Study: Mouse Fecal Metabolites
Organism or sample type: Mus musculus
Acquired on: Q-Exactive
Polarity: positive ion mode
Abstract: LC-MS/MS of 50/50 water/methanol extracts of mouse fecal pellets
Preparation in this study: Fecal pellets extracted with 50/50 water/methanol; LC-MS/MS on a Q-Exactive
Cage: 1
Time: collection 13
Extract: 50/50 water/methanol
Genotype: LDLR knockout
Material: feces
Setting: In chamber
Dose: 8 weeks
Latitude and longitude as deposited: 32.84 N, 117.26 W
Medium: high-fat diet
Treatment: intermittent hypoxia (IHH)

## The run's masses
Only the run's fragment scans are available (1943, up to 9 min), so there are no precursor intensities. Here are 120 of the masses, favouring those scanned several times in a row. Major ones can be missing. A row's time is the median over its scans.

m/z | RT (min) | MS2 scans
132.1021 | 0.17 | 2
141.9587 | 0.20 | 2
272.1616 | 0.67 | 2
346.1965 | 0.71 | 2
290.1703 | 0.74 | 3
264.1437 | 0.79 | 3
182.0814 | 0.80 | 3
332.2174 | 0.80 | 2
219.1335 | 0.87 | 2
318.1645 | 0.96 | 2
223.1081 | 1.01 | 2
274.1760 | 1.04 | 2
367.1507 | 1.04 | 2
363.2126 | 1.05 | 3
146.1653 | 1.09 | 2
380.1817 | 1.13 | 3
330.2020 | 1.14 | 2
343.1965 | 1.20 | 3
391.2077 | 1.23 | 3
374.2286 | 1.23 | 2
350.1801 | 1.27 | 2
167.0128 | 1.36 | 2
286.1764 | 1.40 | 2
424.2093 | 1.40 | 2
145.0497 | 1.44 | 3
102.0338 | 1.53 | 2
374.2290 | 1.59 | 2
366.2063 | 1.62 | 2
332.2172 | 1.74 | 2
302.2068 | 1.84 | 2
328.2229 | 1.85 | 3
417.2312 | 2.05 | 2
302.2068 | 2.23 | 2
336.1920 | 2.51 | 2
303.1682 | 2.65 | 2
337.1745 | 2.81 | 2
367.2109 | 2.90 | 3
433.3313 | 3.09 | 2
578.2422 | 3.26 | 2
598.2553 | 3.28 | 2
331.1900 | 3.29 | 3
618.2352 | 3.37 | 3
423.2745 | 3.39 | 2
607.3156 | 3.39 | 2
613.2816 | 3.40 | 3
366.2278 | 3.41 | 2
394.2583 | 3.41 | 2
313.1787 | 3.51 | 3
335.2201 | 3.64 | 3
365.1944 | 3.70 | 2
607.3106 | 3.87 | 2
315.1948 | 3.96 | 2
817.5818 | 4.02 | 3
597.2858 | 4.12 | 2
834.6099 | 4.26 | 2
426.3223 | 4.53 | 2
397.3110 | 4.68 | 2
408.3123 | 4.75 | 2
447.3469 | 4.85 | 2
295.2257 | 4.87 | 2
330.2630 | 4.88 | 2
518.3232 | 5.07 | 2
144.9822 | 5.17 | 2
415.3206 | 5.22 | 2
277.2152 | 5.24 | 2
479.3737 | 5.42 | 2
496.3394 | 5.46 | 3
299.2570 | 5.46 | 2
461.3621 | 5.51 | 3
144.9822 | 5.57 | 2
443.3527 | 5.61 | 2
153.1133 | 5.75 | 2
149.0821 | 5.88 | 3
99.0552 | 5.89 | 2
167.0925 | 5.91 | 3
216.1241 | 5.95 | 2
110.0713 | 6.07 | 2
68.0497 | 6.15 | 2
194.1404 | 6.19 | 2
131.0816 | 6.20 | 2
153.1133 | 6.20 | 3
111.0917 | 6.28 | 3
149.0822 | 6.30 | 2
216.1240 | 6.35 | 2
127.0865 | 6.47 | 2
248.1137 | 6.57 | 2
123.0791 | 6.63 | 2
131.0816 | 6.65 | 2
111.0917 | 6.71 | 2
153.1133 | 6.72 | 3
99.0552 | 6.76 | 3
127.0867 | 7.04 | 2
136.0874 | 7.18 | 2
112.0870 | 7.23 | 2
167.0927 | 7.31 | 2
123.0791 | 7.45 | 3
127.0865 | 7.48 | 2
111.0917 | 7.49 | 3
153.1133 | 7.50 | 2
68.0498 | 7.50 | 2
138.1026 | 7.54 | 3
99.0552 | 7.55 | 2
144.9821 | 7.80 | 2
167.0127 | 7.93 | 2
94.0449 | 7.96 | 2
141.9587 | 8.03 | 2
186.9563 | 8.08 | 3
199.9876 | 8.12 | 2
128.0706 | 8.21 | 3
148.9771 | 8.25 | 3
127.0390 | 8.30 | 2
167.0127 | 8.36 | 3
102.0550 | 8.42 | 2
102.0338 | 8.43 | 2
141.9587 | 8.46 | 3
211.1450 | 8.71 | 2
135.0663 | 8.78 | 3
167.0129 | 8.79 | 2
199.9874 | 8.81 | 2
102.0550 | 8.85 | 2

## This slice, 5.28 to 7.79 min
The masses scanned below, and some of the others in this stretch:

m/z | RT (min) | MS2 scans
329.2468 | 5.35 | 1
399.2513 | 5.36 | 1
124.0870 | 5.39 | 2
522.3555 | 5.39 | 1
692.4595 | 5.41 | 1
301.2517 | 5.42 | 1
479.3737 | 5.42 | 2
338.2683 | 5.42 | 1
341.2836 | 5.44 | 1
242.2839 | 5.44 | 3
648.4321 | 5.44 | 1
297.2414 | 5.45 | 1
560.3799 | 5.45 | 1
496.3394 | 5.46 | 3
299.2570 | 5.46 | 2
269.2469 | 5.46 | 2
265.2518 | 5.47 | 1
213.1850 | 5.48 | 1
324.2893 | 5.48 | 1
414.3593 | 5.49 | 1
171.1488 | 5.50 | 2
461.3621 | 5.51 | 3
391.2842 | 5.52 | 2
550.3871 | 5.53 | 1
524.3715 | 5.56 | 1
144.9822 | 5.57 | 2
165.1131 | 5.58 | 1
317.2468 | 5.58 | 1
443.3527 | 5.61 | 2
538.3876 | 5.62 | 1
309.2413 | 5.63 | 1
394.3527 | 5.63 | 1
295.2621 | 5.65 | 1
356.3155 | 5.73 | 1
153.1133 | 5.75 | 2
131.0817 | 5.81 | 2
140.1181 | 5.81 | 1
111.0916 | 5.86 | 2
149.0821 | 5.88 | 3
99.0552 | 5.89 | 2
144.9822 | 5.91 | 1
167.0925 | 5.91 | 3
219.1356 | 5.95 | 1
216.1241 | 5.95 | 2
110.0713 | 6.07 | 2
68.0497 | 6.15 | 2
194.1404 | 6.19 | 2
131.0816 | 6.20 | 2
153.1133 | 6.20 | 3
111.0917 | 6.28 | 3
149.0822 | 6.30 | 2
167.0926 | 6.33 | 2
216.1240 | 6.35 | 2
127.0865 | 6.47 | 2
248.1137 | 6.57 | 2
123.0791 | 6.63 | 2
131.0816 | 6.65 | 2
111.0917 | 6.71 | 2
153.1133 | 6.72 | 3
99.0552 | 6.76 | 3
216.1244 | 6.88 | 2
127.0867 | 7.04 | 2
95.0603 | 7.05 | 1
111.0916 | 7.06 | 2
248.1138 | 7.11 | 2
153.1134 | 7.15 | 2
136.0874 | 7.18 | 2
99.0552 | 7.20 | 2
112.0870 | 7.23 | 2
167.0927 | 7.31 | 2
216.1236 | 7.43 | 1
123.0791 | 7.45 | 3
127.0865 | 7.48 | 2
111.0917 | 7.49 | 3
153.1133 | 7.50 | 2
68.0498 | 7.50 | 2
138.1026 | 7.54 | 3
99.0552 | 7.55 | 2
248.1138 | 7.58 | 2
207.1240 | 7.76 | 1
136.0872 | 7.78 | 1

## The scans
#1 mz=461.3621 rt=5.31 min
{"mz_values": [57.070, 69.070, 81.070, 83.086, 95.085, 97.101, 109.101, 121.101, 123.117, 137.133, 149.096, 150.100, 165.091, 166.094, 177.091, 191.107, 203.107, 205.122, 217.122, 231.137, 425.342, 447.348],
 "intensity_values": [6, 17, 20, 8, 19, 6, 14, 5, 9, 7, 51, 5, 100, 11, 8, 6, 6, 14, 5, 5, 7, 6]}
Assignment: Ion formula C29H49O4+; adduct and structure open. Likely class: Prenol lipids.
Annotated peaks:
- 57.070 C4H9+
- 69.070 C5H9+
- 81.070 C6H9+
- 83.086 C6H11+
- 95.085 C7H11+
- 97.101 C7H13+
- 109.101 C8H13+
- 121.101 C9H13+
- 123.117 C9H15+
- 137.133 C10H17+
- 149.096 C10H13O+
- 165.091 C10H13O2+
- 177.091 C11H13O2+
- 191.107 C12H15O2+
- 203.107 C13H15O2+
- 205.122 C13H17O2+
- 217.122 C14H17O2+
- 231.137 C15H19O2+
- 425.342 C29H45O2+ loss of 2 H2O
- 447.348 C28H47O4+ loss of CH2

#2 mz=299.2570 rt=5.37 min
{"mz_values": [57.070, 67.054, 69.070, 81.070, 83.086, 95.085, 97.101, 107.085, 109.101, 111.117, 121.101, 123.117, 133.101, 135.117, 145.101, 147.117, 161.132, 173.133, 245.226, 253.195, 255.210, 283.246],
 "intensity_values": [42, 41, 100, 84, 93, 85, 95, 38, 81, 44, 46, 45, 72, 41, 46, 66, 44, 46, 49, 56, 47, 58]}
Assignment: Ion formula C18H35O3+; adduct and structure open.
Annotated peaks:
- 57.070 C4H9+
- 67.054 C5H7+
- 69.070 C5H9+
- 81.070 C6H9+
- 83.086 C6H11+
- 95.085 C7H11+
- 97.101 C7H13+
- 107.085 C8H11+
- 109.101 C8H13+ loss of C10H22O3
- 111.117 C8H15+ loss of C10H20O3
- 121.101 C9H13+
- 123.117 C9H15+ loss of C9H20O3
- 133.101 C10H13+
- 135.117 C10H15+
- 145.101 C11H13+
- 147.117 C11H15+
- 161.132 C12H17+
- 245.226 C18H29+ loss of 3 H2O

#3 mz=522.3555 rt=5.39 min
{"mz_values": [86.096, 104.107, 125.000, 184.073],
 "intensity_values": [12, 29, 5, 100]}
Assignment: [M+H]+ of LPC 18:1, C26H52NO7P (rule-based lipid annotation).
Annotated peaks:
- 86.096 C5H12N+
- 104.107 C5H14NO+
- 125.000 C2H6O4P+
- 184.073 C5H15NO4P+

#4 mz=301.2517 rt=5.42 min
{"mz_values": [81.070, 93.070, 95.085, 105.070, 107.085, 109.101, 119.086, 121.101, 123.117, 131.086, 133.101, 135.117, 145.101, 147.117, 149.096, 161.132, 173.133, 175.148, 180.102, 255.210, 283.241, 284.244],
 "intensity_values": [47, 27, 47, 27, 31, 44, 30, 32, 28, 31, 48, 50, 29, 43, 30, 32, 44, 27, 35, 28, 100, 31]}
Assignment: Ion formula C21H33O+; adduct and structure open.
Annotated peaks:
- 81.070 C6H9+
- 93.070 C7H9+
- 95.085 C7H11+
- 105.070 C8H9+ loss of C13H24O
- 107.085 C8H11+ loss of C13H22O
- 109.101 C8H13+ loss of C13H20O
- 119.086 C9H11+ loss of C12H22O
- 121.101 C9H13+ loss of C12H20O
- 123.117 C9H15+ loss of C12H18O
- 131.086 C10H11+ loss of C11H22O
- 133.101 C10H13+ loss of C11H20O
- 135.117 C10H15+ loss of C11H18O
- 145.101 C11H13+ loss of C10H20O
- 147.117 C11H15+ loss of C10H18O
- 149.096 C10H13O+ loss of C11H20
- 161.132 C12H17+ loss of C9H16O
- 173.133 C13H17+ loss of C8H16O
- 175.148 C13H19+ loss of C8H14O
- 255.210 C19H27+ loss of C2H6O
- 283.241 C21H31+ loss of H2O
Structure candidates for C21H32O [M+H]+, most likely first:
- Allylestrenol, C=CCC1(O)CCC2C3CCC4=CCCCC4C3CCC21C: 19%
- henicosa-6,9,12,15,18-pentaen-2-one, CCC=CCC=CCC=CCC=CCC=CCCCC(C)=O: 10%
- 5alpha-Pregn-2-en-20-one, CC(=O)C1CCC2C3CCC4CC=CCC4(C)C3CCC12C: 5%
- henicosa-2,4,6,8,10-pentaenal, CCCCCCCCCCC=CC=CC=CC=CC=CC=O: 4%
- henicosa-3,6,8,12,15,18-hexaen-10-ol, CCC=CCC=CC=CC(O)CC=CCC=CCC=CCC: 3%
- other: 59%

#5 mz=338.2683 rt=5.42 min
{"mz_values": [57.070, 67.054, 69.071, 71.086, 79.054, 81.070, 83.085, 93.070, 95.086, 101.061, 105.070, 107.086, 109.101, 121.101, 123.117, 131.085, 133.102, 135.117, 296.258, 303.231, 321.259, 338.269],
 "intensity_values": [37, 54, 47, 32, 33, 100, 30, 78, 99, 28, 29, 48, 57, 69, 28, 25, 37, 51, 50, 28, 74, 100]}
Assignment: Ion formula C20H36NO3+; adduct and structure open.
Annotated peaks:
- 57.070 C4H9+
- 67.054 C5H7+
- 69.071 C5H9+
- 71.086 C5H11+
- 79.054 C6H7+
- 81.070 C6H9+
- 83.085 C6H11+
- 93.070 C7H9+
- 95.086 C7H11+
- 101.061 C5H9O2+
- 105.070 C8H9+
- 107.086 C8H11+
- 109.101 C8H13+
- 121.101 C9H13+
- 123.117 C9H15+
- 131.085 C10H11+
- 133.102 C10H13+
- 135.117 C10H15+
- 296.258 C18H34NO2+ loss of C2H2O
- 303.231 C20H31O2+ loss of H2O + NH3
- 338.269 precursor

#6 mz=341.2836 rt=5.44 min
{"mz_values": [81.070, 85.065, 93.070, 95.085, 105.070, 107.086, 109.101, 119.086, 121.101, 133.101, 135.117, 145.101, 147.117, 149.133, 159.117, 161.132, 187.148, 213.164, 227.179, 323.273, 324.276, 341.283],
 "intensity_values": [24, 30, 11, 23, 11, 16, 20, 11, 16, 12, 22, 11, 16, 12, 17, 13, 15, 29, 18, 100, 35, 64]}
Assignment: Ion formula C24H37O+; adduct and structure open. Likely class: Steroids and steroid derivatives.
Annotated peaks:
- 81.070 C6H9+
- 85.065 C5H9O+
- 93.070 C7H9+
- 95.085 C7H11+
- 105.070 C8H9+
- 107.086 C8H11+
- 109.101 C8H13+
- 119.086 C9H11+
- 121.101 C9H13+
- 133.101 C10H13+
- 135.117 C10H15+
- 145.101 C11H13+ loss of C13H24O
- 147.117 C11H15+ loss of C13H22O
- 149.133 C11H17+ loss of C13H20O
- 159.117 C12H15+ loss of C12H22O
- 161.132 C12H17+ loss of C12H20O
- 187.148 C14H19+ loss of C10H18O
- 213.164 C16H21+ loss of C8H16O
- 227.179 C17H23+ loss of C7H14O
- 323.273 C24H35+ loss of H2O
- 341.283 precursor

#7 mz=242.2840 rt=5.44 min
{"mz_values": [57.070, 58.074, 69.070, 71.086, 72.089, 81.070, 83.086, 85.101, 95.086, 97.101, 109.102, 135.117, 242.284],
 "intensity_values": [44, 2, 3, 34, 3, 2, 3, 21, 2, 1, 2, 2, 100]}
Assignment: Ion formula C16H36N+; adduct and structure open.
Annotated peaks:
- 57.070 C4H9+ loss of C12H27N
- 69.070 C5H9+
- 71.086 C5H11+ loss of C11H25N
- 83.086 C6H11+
- 85.101 C6H13+ loss of C10H23N
- 242.284 precursor

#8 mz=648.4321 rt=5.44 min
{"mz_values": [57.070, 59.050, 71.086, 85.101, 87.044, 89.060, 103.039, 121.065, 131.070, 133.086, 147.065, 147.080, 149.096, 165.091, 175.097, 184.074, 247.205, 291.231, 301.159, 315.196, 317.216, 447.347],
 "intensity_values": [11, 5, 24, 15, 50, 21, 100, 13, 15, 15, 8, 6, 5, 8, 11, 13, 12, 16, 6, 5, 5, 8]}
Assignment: Ion C33H62NO11+, likely [M+NH4]+ of C33H58O11; structure open. Likely class: Phenol ethers.
Annotated peaks:
- 57.070 C4H9+
- 59.050 C3H7O+
- 71.086 C5H11+
- 85.101 C6H13+
- 87.044 C4H7O2+
- 89.060 C4H9O2+
- 103.039 C4H7O3+
- 121.065 C8H9O+
- 131.070 C6H11O3+
- 133.086 C6H13O3+
- 147.065 C6H11O4+
- 147.080 C10H11O+
- 149.096 C10H13O+
- 165.091 C10H13O2+
- 175.097 C8H15O4+
- 247.205 C17H27O+
- 291.231 C19H31O2+
- 301.159 C22H21O+
- 315.196 C20H27O3+
Structure candidates for C33H58O11 [M+NH4]+, most likely first:
- CCCCCCCCCc1ccc(OCCOCCOCCOCCOCCOCCOCCOCCOCC(=O)O)cc1 (in silico): 11%
- CCC(C)CCC(CC)c1ccc(OCCOCCOCCOCCOCCOCCOCCOCCOCC(=O)O)cc1: 5%
- other: 84%

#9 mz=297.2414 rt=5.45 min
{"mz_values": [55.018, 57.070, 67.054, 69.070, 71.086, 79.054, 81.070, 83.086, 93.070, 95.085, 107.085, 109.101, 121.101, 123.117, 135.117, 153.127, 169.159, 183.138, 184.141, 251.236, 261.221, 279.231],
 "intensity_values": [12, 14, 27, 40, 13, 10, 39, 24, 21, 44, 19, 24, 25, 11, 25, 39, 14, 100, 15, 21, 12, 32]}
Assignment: Ion formula C18H33O3+; adduct and structure open.
Annotated peaks:
- 55.018 C3H3O+
- 57.070 C4H9+
- 67.054 C5H7+
- 69.070 C5H9+
- 71.086 C5H11+
- 79.054 C6H7+
- 81.070 C6H9+
- 83.086 C6H11+
- 93.070 C7H9+
- 95.085 C7H11+
- 107.085 C8H11+ loss of C10H22O3
- 109.101 C8H13+ loss of C10H20O3
- 121.101 C9H13+ loss of C9H20O3
- 123.117 C9H15+ loss of C9H18O3
- 135.117 C10H15+ loss of C8H18O3
- 153.127 C10H17O+ loss of C8H16O2
- 169.159 C11H21O+ loss of C7H12O2
- 183.138 C11H19O2+ loss of C7H14O
- 251.236 C17H31O+ loss of CH2O2
- 261.221 C18H29O+ loss of 2 H2O
- 279.231 C18H31O2+ loss of H2O

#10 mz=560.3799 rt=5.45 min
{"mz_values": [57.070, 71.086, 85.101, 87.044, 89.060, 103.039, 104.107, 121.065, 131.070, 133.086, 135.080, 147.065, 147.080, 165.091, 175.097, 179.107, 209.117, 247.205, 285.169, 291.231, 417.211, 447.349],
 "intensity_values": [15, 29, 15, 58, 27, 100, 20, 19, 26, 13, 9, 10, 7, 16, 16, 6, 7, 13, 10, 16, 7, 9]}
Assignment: Ion formula C29H54NO9+; adduct and structure open.
Annotated peaks:
- 57.070 C4H9+
- 71.086 C5H11+
- 85.101 C6H13+
- 87.044 C4H7O2+
- 89.060 C4H9O2+
- 103.039 C4H7O3+
- 121.065 C8H9O+
- 131.070 C6H11O3+
- 133.086 C6H13O3+
- 135.080 C9H11O+
- 147.065 C6H11O4+
- 147.080 C10H11O+
- 165.091 C10H13O2+
- 175.097 C8H15O4+
- 179.107 C11H15O2+
- 209.117 C12H17O3+
- 247.205 C17H27O+
- 285.169 C15H25O5+
- 291.231 C19H31O2+
- 417.211 C20H33O9+ loss of C9H21N
- 447.349 C28H47O4+

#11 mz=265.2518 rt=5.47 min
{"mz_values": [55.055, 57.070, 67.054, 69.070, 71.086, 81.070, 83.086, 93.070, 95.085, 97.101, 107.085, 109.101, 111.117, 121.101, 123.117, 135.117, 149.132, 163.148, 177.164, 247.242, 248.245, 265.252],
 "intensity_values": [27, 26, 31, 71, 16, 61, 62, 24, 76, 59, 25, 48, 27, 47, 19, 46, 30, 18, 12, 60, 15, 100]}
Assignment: Ion formula C18H33O+; adduct and structure open. Likely class: Fatty Acyls.
Annotated peaks:
- 55.055 C4H7+
- 57.070 C4H9+
- 67.054 C5H7+ loss of C13H26O
- 69.070 C5H9+ loss of C13H24O
- 71.086 C5H11+ loss of C13H22O
- 81.070 C6H9+ loss of C12H24O
- 83.086 C6H11+ loss of C12H22O
- 93.070 C7H9+ loss of C11H24O
- 95.085 C7H11+ loss of C11H22O
- 97.101 C7H13+ loss of C11H20O
- 107.085 C8H11+ loss of C10H22O
- 109.101 C8H13+ loss of C10H20O
- 111.117 C8H15+ loss of C10H18O
- 121.101 C9H13+ loss of C9H20O
- 123.117 C9H15+ loss of C9H18O
- 135.117 C10H15+ loss of C8H18O
- 149.132 C11H17+ loss of C7H16O
- 163.148 C12H19+ loss of C6H14O
- 177.164 C13H21+ loss of C5H12O
- 247.242 C18H31+ loss of H2O
- 265.252 precursor

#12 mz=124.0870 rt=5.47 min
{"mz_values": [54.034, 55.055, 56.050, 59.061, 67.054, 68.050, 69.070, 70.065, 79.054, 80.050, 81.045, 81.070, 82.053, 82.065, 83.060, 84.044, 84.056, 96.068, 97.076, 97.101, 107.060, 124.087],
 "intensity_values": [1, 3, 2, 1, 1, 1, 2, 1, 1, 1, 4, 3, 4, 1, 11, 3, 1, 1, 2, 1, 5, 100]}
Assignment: Ion formula C6H10N3+; adduct and structure open.
Annotated peaks:
- 54.034 C3H4N+ loss of C3H6N2
- 55.055 C4H7+ loss of C2H3N3
- 56.050 C3H6N+ loss of C3H4N2
- 59.061 C2H7N2+ loss of C4H3N
- 67.054 C5H7+ loss of CH3N3
- 68.050 C4H6N+ loss of C2H4N2
- 69.070 C5H9+ loss of CHN3
- 70.065 C4H8N+ loss of C2H2N2
- 80.050 C5H6N+ loss of CH4N2
- 81.045 C4H5N2+ loss of C2H5N
- 82.065 C5H8N+ loss of CH2N2
- 83.060 C4H7N2+ loss of C2H3N
- 84.056 C3H6N3+ loss of C3H4
- 97.076 C5H9N2+ loss of HCN
- 107.060 C6H7N2+ loss of NH3
- 124.087 precursor

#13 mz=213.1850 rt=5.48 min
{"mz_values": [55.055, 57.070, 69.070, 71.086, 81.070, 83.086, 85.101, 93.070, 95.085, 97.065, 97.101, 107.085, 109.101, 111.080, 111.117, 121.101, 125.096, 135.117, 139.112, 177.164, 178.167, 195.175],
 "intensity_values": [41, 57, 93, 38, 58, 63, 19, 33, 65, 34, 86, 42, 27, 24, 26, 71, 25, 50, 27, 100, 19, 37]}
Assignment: Ion formula C13H25O2+; adduct and structure open.
Annotated peaks:
- 55.055 C4H7+ loss of C9H18O2
- 57.070 C4H9+ loss of C9H16O2
- 69.070 C5H9+ loss of C8H16O2
- 71.086 C5H11+ loss of C8H14O2
- 81.070 C6H9+ loss of C7H16O2
- 83.086 C6H11+ loss of C7H14O2
- 85.101 C6H13+ loss of C7H12O2
- 93.070 C7H9+
- 95.085 C7H11+ loss of C6H14O2
- 97.065 C6H9O+ loss of C7H16O
- 97.101 C7H13+ loss of C6H12O2
- 107.085 C8H11+
- 109.101 C8H13+ loss of C5H12O2
- 111.080 C7H11O+ loss of C6H14O
- 111.117 C8H15+ loss of C5H10O2
- 125.096 C8H13O+ loss of C5H12O
- 135.117 C10H15+
- 139.112 C9H15O+ loss of C4H10O
- 177.164 C13H21+ loss of 2 H2O
- 195.175 C13H23O+ loss of H2O
Structure candidates, most likely first:
- 13-Hydroxytridecanoic acid, O=C(O)CCCCCCCCCCCCO as [M+H-H2O]+: 4%
- delta-Tridecalactone, CCCCCCCCC1CCCC(=O)O1 as [M+H]+: 4%
- 8-hydroxytridecanoic acid, CCCCCC(O)CCCCCCC(=O)O as [M+H-H2O]+: 3%
- other: 89%

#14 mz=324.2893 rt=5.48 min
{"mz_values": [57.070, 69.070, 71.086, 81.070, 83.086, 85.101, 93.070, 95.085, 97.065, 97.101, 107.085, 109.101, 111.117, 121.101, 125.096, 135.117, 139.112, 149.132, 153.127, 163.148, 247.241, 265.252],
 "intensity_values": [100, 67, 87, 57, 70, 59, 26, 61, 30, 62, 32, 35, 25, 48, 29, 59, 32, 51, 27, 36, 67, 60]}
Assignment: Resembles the [M+H]+ spectrum of FA 18:1 amide (m/z 282.2791); the precursor differs by +C2H2O. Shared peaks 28, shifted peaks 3. Formula C20H37NO2, [M+H]+. Most simply an acetyl group added, position undetermined. The scaffold is a hypothesis.
Annotated peaks:
- 57.070 C4H9+
- 69.070 C5H9+
- 71.086 C5H11+
- 81.070 C6H9+
- 83.086 C6H11+
- 85.101 C6H13+
- 93.070 C7H9+
- 95.085 C7H11+
- 97.065 C6H9O+
- 97.101 C7H13+
- 107.085 C8H11+
- 109.101 C8H13+
- 111.117 C8H15+
- 121.101 C9H13+
- 125.096 C8H13O+ loss of C12H25NO
- 135.117 C10H15+ loss of C10H23NO2
- 139.112 C9H15O+ loss of C11H23NO
- 149.132 C11H17+ loss of C9H21NO2
- 153.127 C10H17O+ loss of C10H21NO
- 163.148 C12H19+ loss of C8H19NO2
- 247.241 C18H31+ loss of C2H7NO2
- 265.252 C18H33O+ loss of C2H5NO

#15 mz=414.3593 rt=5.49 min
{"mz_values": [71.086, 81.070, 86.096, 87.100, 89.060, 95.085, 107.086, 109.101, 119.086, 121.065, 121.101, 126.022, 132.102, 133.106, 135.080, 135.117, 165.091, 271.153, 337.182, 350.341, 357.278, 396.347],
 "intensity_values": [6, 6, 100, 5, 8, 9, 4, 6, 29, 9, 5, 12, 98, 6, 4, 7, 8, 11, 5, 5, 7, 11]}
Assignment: Ion formula C24H48NO4+; adduct and structure open. Likely class: Carboxylic acids and derivatives.
Annotated peaks:
- 71.086 C5H11+
- 81.070 C6H9+
- 86.096 C5H12N+
- 95.085 C7H11+
- 107.086 C8H11+
- 109.101 C8H13+
- 119.086 C9H11+
- 121.065 C8H9O+
- 121.101 C9H13+
- 132.102 C6H14NO2+
- 135.080 C9H11O+
- 135.117 C10H15+
- 165.091 C10H13O2+
- 350.341 C23H44NO+ loss of CH2O2 + H2O
- 396.347 C24H46NO3+ loss of H2O

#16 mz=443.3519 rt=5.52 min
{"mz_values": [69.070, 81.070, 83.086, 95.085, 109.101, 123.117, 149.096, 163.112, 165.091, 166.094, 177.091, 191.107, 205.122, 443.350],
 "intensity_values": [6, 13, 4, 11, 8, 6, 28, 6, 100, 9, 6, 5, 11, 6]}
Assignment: Ion formula C29H47O3+; adduct and structure open. Likely class: Prenol lipids.
Annotated peaks:
- 69.070 C5H9+
- 81.070 C6H9+
- 83.086 C6H11+
- 95.085 C7H11+
- 109.101 C8H13+
- 123.117 C9H15+
- 149.096 C10H13O+
- 163.112 C11H15O+
- 165.091 C10H13O2+
- 177.091 C11H13O2+
- 191.107 C12H15O2+
- 205.122 C13H17O2+
- 443.350 precursor

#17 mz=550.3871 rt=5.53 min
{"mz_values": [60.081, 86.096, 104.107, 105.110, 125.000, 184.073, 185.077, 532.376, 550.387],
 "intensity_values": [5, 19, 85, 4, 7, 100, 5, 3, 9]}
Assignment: [M+H]+ of LPC 20:1, C28H56NO7P (rule-based lipid annotation).
Annotated peaks:
- 60.081 C3H10N+
- 86.096 C5H12N+
- 104.107 C5H14NO+
- 125.000 C2H6O4P+
- 184.073 C5H15NO4P+
- 550.387 precursor

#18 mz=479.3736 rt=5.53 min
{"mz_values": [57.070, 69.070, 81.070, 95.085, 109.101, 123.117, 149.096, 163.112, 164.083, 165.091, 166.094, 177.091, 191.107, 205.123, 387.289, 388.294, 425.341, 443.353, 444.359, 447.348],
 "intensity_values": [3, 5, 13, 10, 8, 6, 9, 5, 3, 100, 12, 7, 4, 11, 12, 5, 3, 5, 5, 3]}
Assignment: Ion C29H51O5+, likely [M+H]+ of C29H50O5; structure open. Likely class: Prenol lipids.
Annotated peaks:
- 69.070 C5H9+
- 81.070 C6H9+
- 95.085 C7H11+
- 109.101 C8H13+
- 123.117 C9H15+
- 149.096 C10H13O+
- 163.112 C11H15O+
- 165.091 C10H13O2+
- 177.091 C11H13O2+
- 191.107 C12H15O2+
- 205.123 C13H17O2+
- 443.353 C29H47O3+ loss of 2 H2O

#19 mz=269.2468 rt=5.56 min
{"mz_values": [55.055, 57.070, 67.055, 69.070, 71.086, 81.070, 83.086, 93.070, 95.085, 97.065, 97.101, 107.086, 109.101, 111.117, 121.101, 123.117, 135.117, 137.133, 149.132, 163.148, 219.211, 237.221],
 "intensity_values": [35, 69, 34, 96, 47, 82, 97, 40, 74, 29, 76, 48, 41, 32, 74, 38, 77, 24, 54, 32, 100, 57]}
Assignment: Ion formula C17H33O2+; adduct and structure open. Likely class: Fatty Acyls.
Annotated peaks:
- 55.055 C4H7+
- 57.070 C4H9+
- 67.055 C5H7+
- 69.070 C5H9+
- 71.086 C5H11+ loss of C12H22O2
- 81.070 C6H9+ loss of C11H24O2
- 83.086 C6H11+ loss of C11H22O2
- 93.070 C7H9+
- 95.085 C7H11+ loss of C10H22O2
- 97.065 C6H9O+ loss of C11H24O
- 97.101 C7H13+ loss of C10H20O2
- 107.086 C8H11+
- 109.101 C8H13+ loss of C9H20O2
- 111.117 C8H15+ loss of C9H18O2
- 121.101 C9H13+
- 123.117 C9H15+ loss of C8H18O2
- 135.117 C10H15+
- 137.133 C10H17+ loss of C7H16O2
- 219.211 C16H27+
- 237.221 C16H29O+ loss of CH4O
Structure candidates for C17H34O3 [M+H-H2O]+, most likely first:
- methyl 7-hydroxyhexadecanoate, CCCCCCCCCC(O)CCCCCC(=O)OC: 7%
- methyl 10-hydroxyhexadecanoate, CCCCCCC(O)CCCCCCCCC(=O)OC: 7%
- methyl 8-hydroxyhexadecanoate, CCCCCCCCC(O)CCCCCCC(=O)OC: 6%
- methyl 6-hydroxyhexadecanoate, CCCCCCCCCCC(O)CCCCC(=O)OC: 5%
- methyl 9-hydroxyhexadecanoate, CCCCCCCC(O)CCCCCCCC(=O)OC: 3%
- other: 72%

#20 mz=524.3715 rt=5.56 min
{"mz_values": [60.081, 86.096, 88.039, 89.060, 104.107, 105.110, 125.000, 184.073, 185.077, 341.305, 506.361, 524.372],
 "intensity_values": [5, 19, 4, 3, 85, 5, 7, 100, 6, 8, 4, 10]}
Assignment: [M+H]+ of LPC 18:0, C26H54NO7P (rule-based lipid annotation).
Annotated peaks:
- 60.081 C3H10N+
- 86.096 C5H12N+
- 104.107 C5H14NO+
- 125.000 C2H6O4P+
- 184.073 C5H15NO4P+
- 341.305 C21H41O3+ loss of C5H14NO4P
- 524.372 precursor

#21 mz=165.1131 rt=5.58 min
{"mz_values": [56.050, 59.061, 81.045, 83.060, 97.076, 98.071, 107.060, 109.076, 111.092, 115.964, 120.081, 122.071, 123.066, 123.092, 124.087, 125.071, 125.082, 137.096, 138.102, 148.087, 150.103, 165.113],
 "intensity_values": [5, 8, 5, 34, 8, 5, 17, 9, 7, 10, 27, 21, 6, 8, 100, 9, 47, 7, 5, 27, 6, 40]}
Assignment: Ion formula C8H13N4+; adduct and structure open.
Annotated peaks:
- 56.050 C3H6N+ loss of C5H7N3
- 59.061 C2H7N2+ loss of C6H6N2
- 81.045 C4H5N2+ loss of C4H8N2
- 83.060 C4H7N2+ loss of C4H6N2
- 97.076 C5H9N2+ loss of C3H4N2
- 98.071 C4H8N3+ loss of C4H5N
- 107.060 C6H7N2+ loss of C2H6N2
- 109.076 C6H9N2+ loss of C2H4N2
- 111.092 C6H11N2+ loss of C2H2N2
- 122.071 C6H8N3+ loss of C2H5N
- 123.066 C5H7N4+ loss of C3H6
- 123.092 C7H11N2+ loss of CH2N2
- 124.087 C6H10N3+ loss of C2H3N
- 125.082 C5H9N4+ loss of C3H4
- 138.102 C7H12N3+ loss of HCN
- 148.087 C8H10N3+ loss of NH3
- 165.113 precursor

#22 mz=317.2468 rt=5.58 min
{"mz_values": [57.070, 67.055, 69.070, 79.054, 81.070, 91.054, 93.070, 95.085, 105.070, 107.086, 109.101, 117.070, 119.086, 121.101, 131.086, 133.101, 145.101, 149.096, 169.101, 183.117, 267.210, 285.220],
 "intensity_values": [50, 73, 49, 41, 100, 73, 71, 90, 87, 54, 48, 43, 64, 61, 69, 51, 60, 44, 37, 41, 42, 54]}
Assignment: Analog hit: 6-pentadeca-1,3,6,9-tetraenyloxan-2-one | CCCCCC=CCC=CCC=CC=CC1CCCC(=O)O1 | [M+H]+ | delta +14.0157 | +CH2. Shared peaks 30, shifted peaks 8. Formula C21H32O2, [M+H]+. Probably one more CH2 (methylated form or homolog); the site is not known. Treat the relationship as a lead only.
Annotated peaks:
- 57.070 C4H9+
- 67.055 C5H7+
- 69.070 C5H9+
- 79.054 C6H7+
- 81.070 C6H9+
- 91.054 C7H7+
- 93.070 C7H9+
- 95.085 C7H11+
- 105.070 C8H9+
- 107.086 C8H11+
- 109.101 C8H13+
- 117.070 C9H9+
- 119.086 C9H11+ loss of C12H22O2
- 121.101 C9H13+ loss of C12H20O2
- 131.086 C10H11+ loss of C11H22O2
- 133.101 C10H13+ loss of C11H20O2
- 145.101 C11H13+ loss of C10H20O2
- 149.096 C10H13O+ loss of C11H20O
- 169.101 C13H13+
- 267.210 C20H27+
- 285.220 C20H29O+ loss of CH4O

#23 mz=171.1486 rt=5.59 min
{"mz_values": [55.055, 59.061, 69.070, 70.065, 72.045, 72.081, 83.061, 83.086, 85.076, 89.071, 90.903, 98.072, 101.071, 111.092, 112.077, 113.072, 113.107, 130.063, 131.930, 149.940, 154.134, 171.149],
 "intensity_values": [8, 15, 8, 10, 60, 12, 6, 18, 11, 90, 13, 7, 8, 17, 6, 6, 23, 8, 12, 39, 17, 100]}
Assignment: Ion C9H19N2O+, likely [M+H]+ of C9H18N2O; structure open.
Annotated peaks:
- 55.055 C4H7+ loss of C5H12N2O
- 59.061 C2H7N2+ loss of C7H12O
- 69.070 C5H9+ loss of C4H10N2O
- 70.065 C4H8N+ loss of C5H11NO
- 72.045 C3H6NO+ loss of C6H13N
- 72.081 C4H10N+ loss of C5H9NO
- 83.061 C4H7N2+ loss of C5H12O
- 83.086 C6H11+ loss of C3H8N2O
- 85.076 C4H9N2+ loss of C5H10O
- 89.071 C3H9N2O+ loss of C6H10
- 101.071 C4H9N2O+ loss of C5H10
- 111.092 C6H11N2+ loss of C3H8O
- 113.107 C6H13N2+ loss of C3H6O
- 171.149 precursor

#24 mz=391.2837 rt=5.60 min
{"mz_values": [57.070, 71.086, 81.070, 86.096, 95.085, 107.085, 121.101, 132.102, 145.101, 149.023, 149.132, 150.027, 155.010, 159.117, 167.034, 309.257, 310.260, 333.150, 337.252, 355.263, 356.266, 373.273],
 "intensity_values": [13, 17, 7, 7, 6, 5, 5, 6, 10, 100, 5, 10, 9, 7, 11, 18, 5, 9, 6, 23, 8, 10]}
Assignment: Ion formula C24H39O4+; adduct and structure open.
Annotated peaks:
- 57.070 C4H9+
- 71.086 C5H11+
- 81.070 C6H9+
- 95.085 C7H11+
- 107.085 C8H11+
- 121.101 C9H13+
- 145.101 C11H13+
- 149.023 C8H5O3+
- 149.132 C11H17+
- 159.117 C12H15+
- 167.034 C8H7O4+
- 309.257 C23H33+
- 337.252 C24H33O+ loss of 3 H2O
- 355.263 C24H35O2+ loss of 2 H2O
- 373.273 C24H37O3+ loss of H2O

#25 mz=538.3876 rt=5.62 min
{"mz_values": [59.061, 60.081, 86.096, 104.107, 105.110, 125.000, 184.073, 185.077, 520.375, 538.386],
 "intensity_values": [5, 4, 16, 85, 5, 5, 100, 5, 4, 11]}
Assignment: lysophosphatidylcholine; LPC 19:0; C27H56NO7P; [M+H]+.
Annotated peaks:
- 60.081 C3H10N+
- 86.096 C5H12N+
- 104.107 C5H14NO+
- 125.000 C2H6O4P+
- 184.073 C5H15NO4P+
- 520.375 C27H55NO6P+ loss of H2O
- 538.386 precursor

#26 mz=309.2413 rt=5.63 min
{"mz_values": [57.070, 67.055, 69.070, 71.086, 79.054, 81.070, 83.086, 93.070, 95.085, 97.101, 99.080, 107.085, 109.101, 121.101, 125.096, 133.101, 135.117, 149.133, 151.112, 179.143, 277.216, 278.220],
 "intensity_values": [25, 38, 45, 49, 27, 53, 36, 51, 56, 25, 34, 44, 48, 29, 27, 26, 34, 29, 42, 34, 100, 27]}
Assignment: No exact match. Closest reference: FA 18:3;O ([M+H]+ 295.2268), shifted by +14.0157 (+CH2). 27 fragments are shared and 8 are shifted. Ion C19H33O3+, neutral C19H32O3. Most simply one more CH2 (methylated form or homolog), position undetermined. The scaffold is a hypothesis.
Annotated peaks:
- 57.070 C4H9+
- 67.055 C5H7+
- 69.070 C5H9+
- 71.086 C5H11+
- 79.054 C6H7+
- 81.070 C6H9+
- 83.086 C6H11+
- 93.070 C7H9+
- 95.085 C7H11+
- 97.101 C7H13+
- 99.080 C6H11O+
- 107.085 C8H11+
- 109.101 C8H13+
- 121.101 C9H13+ loss of C10H20O3
- 125.096 C8H13O+ loss of C11H20O2
- 133.101 C10H13+ loss of C9H20O3
- 135.117 C10H15+ loss of C9H18O3
- 149.133 C11H17+ loss of C8H16O3
- 151.112 C10H15O+ loss of C9H18O2
- 179.143 C12H19O+ loss of C7H14O2
- 277.216 C18H29O2+ loss of CH4O

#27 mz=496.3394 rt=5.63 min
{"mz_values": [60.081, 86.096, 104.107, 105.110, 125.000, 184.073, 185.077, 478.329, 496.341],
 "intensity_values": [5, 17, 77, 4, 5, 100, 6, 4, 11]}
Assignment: Lipid: LPC 16:0 (C24H50NO7P, [M+H]+). Branching and the place of the chain on the backbone are not determined.
Annotated peaks:
- 60.081 C3H10N+
- 86.096 C5H12N+
- 104.107 C5H14NO+
- 125.000 C2H6O4P+
- 184.073 C5H15NO4P+
- 478.329 C24H49NO6P+ loss of H2O
- 496.341 precursor

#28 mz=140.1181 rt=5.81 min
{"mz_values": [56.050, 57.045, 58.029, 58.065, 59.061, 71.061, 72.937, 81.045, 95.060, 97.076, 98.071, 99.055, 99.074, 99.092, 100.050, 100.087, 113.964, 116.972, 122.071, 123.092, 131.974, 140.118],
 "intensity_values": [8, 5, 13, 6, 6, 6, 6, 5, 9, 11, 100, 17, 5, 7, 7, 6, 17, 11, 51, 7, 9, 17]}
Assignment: Ion C7H14N3+, likely [M+H]+ of C7H13N3; structure open.
Annotated peaks:
- 56.050 C3H6N+ loss of C4H8N2
- 57.045 C2H5N2+ loss of C5H9N
- 58.065 C3H8N+ loss of C4H6N2
- 59.061 C2H7N2+ loss of C5H7N
- 71.061 C3H7N2+ loss of C4H7N
- 81.045 C4H5N2+ loss of C3H9N
- 95.060 C5H7N2+ loss of C2H7N
- 97.076 C5H9N2+ loss of C2H5N
- 98.071 C4H8N3+ loss of C3H6
- 99.092 C5H11N2+ loss of C2H3N
- 100.087 C4H10N3+ loss of C3H4
- 123.092 C7H11N2+ loss of NH3
- 140.118 precursor

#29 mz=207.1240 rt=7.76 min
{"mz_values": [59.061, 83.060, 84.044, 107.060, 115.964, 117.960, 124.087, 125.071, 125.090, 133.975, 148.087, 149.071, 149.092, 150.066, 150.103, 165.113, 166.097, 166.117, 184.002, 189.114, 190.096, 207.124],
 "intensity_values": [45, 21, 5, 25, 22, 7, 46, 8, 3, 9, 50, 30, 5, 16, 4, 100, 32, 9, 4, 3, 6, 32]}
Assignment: Ion formula C10H15N4O+; adduct and structure open.
Annotated peaks:
- 59.061 C2H7N2+ loss of C8H8N2O
- 83.060 C4H7N2+ loss of C6H8N2O
- 84.044 C4H6NO+ loss of C6H9N3
- 107.060 C6H7N2+ loss of C4H8N2O
- 124.087 C6H10N3+ loss of C4H5NO
- 125.071 C6H9N2O+ loss of C4H6N2
- 148.087 C8H10N3+ loss of C2H5NO
- 149.071 C8H9N2O+ loss of C2H6N2
- 150.066 C7H8N3O+ loss of C3H7N
- 165.113 C8H13N4+ loss of C2H2O
- 166.097 C8H12N3O+ loss of C2H3N
- 190.096 C10H12N3O+ loss of NH3
- 207.124 precursor

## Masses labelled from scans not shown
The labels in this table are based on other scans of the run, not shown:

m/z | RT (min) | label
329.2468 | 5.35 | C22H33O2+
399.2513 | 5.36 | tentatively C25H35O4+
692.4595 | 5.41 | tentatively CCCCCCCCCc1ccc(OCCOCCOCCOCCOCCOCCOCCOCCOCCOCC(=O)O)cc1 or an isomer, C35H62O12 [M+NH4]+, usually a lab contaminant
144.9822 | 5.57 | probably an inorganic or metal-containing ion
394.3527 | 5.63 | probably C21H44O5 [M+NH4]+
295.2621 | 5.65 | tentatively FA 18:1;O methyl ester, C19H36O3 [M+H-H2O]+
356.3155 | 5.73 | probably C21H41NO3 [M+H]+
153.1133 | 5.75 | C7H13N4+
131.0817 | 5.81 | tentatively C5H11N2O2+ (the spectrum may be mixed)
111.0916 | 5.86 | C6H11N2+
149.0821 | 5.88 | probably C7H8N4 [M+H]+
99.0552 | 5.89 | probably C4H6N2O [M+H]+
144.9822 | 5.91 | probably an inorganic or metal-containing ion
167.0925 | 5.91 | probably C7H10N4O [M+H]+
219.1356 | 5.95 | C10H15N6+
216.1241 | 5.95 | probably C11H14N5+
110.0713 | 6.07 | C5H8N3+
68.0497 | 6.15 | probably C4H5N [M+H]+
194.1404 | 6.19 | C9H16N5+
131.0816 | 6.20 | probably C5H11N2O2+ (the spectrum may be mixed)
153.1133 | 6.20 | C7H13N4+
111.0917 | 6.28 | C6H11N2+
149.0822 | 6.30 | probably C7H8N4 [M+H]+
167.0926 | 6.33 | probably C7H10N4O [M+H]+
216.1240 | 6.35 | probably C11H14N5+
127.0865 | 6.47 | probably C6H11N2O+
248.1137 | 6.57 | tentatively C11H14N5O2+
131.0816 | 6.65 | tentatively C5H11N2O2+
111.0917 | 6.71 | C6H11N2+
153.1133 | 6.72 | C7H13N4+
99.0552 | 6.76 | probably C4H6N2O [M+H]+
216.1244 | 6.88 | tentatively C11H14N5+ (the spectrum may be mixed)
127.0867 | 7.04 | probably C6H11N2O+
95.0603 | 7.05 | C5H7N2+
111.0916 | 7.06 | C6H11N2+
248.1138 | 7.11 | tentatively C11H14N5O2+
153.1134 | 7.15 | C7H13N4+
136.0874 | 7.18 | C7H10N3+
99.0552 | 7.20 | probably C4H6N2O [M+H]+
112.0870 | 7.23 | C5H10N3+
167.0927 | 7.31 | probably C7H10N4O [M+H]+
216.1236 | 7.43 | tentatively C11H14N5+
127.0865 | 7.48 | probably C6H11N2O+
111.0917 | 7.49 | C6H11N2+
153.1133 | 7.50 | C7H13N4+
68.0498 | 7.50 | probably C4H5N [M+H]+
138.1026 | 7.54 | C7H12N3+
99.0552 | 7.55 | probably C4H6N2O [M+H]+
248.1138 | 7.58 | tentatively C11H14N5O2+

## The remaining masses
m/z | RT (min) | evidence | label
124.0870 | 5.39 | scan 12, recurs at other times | C6H10N3+ (perhaps background, or a peak's tail)
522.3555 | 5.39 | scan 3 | LPC 18:1, C26H52NO7P [M+H]+
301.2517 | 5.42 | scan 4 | C21H33O+
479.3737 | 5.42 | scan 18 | probably C29H50O5 [M+H]+
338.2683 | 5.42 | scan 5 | C20H36NO3+
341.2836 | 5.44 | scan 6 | C24H37O+
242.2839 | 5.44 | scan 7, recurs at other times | C16H36N+ (perhaps background, or a peak's tail)
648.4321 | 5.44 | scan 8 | probably C33H58O11 [M+NH4]+
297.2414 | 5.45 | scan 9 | C18H33O3+
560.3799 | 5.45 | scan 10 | C29H54NO9+
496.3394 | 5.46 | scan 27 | LPC 16:0, C24H50NO7P [M+H]+
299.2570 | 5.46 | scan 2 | C18H35O3+
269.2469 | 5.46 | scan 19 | C17H33O2+
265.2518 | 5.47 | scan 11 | C18H33O+
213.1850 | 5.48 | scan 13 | C13H25O2+
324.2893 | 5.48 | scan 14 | probably C20H37NO2 [M+H]+
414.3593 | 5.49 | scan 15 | C24H48NO4+
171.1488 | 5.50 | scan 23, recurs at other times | probably C9H18N2O [M+H]+ (perhaps background, or a peak's tail)
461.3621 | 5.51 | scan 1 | C29H49O4+
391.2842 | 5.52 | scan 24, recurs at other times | C24H39O4+ (perhaps background, or a peak's tail)
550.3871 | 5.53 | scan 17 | LPC 20:1, C28H56NO7P [M+H]+
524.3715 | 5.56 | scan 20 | LPC 18:0, C26H54NO7P [M+H]+
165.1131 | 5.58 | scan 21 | C8H13N4+
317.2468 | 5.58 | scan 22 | probably C21H32O2 [M+H]+
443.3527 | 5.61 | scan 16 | C29H47O3+
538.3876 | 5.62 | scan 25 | LPC 19:0, C27H56NO7P [M+H]+
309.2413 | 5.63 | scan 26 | probably C19H32O3 [M+H]+
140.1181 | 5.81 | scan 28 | probably C7H13N3 [M+H]+
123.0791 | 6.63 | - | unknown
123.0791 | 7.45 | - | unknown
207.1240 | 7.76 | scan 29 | C10H15N4O+
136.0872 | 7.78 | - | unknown